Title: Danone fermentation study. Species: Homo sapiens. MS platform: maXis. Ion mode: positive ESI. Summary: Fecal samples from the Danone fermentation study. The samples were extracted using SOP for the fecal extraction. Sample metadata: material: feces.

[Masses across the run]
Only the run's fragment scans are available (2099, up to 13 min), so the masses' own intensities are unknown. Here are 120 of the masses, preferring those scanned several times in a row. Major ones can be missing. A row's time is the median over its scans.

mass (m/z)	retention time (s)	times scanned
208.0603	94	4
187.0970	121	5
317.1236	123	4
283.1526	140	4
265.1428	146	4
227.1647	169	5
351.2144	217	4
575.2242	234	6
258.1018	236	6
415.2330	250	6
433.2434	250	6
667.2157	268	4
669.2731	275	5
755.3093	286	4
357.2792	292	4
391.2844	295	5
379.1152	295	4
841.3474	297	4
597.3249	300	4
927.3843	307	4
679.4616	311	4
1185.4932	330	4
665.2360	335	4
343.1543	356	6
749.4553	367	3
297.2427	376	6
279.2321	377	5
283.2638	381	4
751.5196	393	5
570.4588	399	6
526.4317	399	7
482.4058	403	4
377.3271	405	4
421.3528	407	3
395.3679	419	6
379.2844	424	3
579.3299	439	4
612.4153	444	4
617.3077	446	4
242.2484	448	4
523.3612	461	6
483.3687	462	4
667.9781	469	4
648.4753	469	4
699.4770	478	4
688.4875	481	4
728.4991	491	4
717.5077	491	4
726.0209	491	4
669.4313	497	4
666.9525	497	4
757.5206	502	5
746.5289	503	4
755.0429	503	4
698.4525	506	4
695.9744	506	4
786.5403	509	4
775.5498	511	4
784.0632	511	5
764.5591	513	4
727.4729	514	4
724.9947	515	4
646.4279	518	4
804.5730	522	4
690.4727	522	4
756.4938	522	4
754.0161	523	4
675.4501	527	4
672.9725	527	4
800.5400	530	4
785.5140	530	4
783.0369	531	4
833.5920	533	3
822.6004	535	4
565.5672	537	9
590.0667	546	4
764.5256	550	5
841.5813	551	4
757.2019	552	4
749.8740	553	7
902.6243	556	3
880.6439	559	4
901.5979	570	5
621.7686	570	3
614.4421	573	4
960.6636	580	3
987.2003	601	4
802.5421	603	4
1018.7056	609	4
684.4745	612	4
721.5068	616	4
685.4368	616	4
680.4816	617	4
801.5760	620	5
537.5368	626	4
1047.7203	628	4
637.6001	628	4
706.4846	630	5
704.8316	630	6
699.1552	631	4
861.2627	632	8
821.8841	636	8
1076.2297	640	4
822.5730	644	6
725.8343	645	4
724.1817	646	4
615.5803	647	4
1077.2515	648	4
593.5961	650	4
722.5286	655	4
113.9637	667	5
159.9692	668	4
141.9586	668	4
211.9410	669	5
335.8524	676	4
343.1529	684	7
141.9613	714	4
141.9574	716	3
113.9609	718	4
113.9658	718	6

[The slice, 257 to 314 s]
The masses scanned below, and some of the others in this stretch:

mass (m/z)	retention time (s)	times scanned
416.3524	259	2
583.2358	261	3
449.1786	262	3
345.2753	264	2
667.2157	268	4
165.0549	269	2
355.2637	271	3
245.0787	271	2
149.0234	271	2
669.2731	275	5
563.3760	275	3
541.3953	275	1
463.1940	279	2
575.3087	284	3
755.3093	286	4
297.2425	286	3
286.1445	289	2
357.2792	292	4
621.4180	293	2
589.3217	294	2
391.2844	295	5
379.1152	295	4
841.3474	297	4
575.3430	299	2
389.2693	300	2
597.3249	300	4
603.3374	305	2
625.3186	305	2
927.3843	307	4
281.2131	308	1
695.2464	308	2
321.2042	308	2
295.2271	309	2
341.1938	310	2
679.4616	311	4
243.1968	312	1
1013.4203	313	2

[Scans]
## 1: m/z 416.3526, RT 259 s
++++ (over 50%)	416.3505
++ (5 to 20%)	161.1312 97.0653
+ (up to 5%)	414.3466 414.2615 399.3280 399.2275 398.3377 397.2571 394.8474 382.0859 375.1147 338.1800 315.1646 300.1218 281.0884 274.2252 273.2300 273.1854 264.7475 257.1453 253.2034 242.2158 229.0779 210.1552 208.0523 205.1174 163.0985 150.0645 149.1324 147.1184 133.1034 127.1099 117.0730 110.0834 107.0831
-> Peaks explained: 273.1854 C18H25O2+, 149.1324 C11H17+, 97.0653 C6H9O+. Tentative composition C27H46NO2+.

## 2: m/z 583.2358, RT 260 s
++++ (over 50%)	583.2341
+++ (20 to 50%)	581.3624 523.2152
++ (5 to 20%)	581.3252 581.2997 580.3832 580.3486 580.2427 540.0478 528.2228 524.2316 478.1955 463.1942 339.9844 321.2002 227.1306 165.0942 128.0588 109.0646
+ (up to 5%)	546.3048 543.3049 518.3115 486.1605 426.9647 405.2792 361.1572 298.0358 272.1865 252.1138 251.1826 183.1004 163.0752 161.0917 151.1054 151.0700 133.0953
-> Tentative composition C26H40NaO13+. This scan alone may not settle the call.

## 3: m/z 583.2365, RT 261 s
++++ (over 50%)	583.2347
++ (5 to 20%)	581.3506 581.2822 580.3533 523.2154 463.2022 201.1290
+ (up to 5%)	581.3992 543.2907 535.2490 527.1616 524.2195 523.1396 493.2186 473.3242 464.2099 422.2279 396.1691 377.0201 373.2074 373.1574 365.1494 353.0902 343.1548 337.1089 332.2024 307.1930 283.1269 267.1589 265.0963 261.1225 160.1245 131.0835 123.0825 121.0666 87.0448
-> Tentative composition C26H40NaO13+. This scan alone may not settle the call.

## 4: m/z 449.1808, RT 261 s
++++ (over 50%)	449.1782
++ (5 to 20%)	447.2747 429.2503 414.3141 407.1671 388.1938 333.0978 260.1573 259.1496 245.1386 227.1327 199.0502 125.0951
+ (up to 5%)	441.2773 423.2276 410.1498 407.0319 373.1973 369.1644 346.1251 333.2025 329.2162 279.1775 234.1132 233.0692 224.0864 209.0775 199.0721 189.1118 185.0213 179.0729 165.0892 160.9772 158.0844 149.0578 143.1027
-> Tentative composition C21H30NaO9+. This scan alone may not settle the call.

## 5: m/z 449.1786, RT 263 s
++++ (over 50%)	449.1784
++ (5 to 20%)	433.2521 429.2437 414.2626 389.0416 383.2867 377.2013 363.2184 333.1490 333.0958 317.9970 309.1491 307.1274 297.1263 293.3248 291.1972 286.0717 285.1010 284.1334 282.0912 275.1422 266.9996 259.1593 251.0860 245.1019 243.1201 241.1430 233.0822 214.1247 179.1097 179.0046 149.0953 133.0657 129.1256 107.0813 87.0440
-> Tentative composition C21H30NaO9+. This scan alone may not settle the call.

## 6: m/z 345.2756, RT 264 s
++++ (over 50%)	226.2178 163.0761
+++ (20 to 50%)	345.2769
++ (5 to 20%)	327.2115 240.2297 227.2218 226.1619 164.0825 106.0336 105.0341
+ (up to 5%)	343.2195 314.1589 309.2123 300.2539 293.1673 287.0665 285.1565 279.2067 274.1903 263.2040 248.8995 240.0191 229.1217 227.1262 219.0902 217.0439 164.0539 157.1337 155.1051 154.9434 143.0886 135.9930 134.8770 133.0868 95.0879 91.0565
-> Fragment formulas: 226.2178 C14H28NO+, 163.0761 C10H11O2+, 105.0341 C7H5O+. [M+H]+ of C18H36N2O4; probably CCCCCCCCCCCC(=O)NCCN(CCO)CC(=O)O or a near isomer. Estimated probability 0.73.

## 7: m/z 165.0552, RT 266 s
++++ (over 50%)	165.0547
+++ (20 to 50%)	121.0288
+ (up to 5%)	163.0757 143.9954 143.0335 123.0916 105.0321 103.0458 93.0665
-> Ion formula C9H9O3+; adduct and structure open. This scan alone may not settle the call. Estimated probability 0.97.

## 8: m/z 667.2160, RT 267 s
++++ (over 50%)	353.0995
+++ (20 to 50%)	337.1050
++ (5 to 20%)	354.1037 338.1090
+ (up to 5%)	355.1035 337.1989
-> Ranked ion formulas (unconfirmed): C24H40N2NaO18+, score 0.11.

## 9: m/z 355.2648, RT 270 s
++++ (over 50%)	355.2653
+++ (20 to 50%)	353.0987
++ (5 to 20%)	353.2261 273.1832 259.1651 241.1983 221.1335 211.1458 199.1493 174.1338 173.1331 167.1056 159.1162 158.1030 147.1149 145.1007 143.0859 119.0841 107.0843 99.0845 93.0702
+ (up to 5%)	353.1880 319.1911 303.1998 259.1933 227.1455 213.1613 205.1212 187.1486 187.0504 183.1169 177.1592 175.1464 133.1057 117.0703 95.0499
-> Ion formula C24H35O2+; adduct and structure open. This scan alone may not settle the call.

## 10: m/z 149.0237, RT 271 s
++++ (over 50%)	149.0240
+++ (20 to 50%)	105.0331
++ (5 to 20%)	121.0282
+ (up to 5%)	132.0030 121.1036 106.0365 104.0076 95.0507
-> Assigned product ions: 121.0282 C7H5O2+, 105.0331 C7H5O+. Ion formula C8H5O3+; adduct and structure open. Estimated probability 1.00.

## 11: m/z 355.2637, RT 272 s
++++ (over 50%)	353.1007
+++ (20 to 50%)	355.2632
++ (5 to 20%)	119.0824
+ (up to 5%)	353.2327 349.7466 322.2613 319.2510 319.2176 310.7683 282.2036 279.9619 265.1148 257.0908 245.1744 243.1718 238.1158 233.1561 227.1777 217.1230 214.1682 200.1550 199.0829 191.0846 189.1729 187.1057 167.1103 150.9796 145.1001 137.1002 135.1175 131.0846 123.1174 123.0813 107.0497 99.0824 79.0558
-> Ion formula C24H35O2+; adduct and structure open. This scan alone may not settle the call. Some main peaks are unassigned, so the spectrum may be mixed.

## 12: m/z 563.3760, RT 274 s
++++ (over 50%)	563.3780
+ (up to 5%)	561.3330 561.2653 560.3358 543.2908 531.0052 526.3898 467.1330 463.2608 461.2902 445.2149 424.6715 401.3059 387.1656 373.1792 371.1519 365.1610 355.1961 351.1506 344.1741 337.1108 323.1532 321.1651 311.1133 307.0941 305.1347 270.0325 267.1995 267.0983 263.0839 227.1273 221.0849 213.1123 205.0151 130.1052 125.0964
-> Ion formula C27H56NaO10+; adduct and structure open. This ion alone may not settle the call.

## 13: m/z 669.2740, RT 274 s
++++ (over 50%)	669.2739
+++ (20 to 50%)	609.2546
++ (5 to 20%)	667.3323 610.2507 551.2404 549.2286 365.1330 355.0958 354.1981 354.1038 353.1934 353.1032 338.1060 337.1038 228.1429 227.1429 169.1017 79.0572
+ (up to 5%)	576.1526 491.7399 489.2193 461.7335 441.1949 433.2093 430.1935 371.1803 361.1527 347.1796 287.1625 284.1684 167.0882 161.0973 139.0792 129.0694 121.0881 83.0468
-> Tentative composition C30H46NaO15+. This scan alone may not settle the call. Estimated probability 0.81.

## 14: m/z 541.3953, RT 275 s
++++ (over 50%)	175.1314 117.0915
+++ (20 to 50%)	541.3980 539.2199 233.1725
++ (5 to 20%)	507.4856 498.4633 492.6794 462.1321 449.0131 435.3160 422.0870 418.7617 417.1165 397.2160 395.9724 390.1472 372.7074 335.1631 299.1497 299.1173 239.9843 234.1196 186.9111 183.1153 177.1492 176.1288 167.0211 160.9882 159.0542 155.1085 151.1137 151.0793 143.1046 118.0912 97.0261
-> Assigned product ions: 177.1492 C9H21O3+, 117.0915 C6H13O2+. Likely PPG (9), CC(O)COC(C)COC(C)COC(C)COC(C)COC(C)COC(C)COC(C)COC(C)CO (C27H56O10, [M+H]+).

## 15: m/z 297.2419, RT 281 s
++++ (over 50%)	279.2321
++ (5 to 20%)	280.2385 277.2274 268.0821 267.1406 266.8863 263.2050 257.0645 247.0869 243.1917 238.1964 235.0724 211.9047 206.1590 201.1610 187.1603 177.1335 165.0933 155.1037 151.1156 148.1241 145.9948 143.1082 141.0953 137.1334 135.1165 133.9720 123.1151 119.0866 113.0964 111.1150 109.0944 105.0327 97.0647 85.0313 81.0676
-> Fragments: 279.2321 C18H31O2+, 135.1165 C10H15+, 105.0327 C7H5O+. Ion formula C18H33O3+; adduct and structure open. Estimated probability 1.00.

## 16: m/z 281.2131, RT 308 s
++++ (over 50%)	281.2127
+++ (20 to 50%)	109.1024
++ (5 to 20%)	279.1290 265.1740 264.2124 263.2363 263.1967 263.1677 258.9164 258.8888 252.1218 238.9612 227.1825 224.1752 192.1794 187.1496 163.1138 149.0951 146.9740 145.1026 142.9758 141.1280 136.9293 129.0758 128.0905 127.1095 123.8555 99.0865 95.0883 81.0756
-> Losses from the precursor: 3 H2O to 227.1825. Fragments with one fitting formula: 141.1280 C9H17O+.

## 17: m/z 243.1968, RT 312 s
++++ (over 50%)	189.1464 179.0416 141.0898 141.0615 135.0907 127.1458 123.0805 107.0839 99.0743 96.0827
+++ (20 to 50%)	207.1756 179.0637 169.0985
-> Tentative composition C14H27O3+. This scan alone may not settle the call.

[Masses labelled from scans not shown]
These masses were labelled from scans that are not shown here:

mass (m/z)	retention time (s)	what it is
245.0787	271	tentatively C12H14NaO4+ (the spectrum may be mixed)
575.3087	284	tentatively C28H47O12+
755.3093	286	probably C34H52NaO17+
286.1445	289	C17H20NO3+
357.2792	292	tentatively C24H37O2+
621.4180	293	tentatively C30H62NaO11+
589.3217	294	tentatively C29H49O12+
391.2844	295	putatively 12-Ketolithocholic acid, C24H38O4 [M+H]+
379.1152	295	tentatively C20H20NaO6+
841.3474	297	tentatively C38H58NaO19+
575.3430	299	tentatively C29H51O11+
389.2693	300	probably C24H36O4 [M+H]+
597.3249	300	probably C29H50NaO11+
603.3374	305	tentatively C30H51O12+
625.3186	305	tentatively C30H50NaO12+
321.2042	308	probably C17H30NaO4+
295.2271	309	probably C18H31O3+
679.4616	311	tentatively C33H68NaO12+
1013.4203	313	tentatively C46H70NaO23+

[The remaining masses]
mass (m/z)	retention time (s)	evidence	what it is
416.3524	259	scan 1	tentatively C27H46NO2+
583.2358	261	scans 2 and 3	tentatively C26H40NaO13+
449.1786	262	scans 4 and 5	tentatively C21H30NaO9+
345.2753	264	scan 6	likely CCCCCCCCCCCC(=O)NCCN(CCO)CC(=O)O or an isomer, C18H36N2O4 [M+H]+, usually a lab contaminant
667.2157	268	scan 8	unlabelled
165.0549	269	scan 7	probably C9H9O3+
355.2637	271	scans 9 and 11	probably C24H35O2+
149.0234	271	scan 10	C8H5O3+
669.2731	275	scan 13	tentatively C30H46NaO15+
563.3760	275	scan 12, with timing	probably [M+Na]+ of the molecule that gives 541.3953 (likely PPG (9)), usually a lab contaminant
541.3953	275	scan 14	likely PPG (9), C27H56O10 [M+H]+, usually a lab contaminant
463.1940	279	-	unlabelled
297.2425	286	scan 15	C18H33O3+
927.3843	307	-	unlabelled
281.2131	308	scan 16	unlabelled
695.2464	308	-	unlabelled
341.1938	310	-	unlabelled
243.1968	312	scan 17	tentatively C14H27O3+

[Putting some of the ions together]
- At 275 s, 2 masses probably come from one molecule, likely PPG (9) (C27H56O10), usually a lab contaminant: 541.3953 [M+H]+ and 563.3760 [M+Na]+.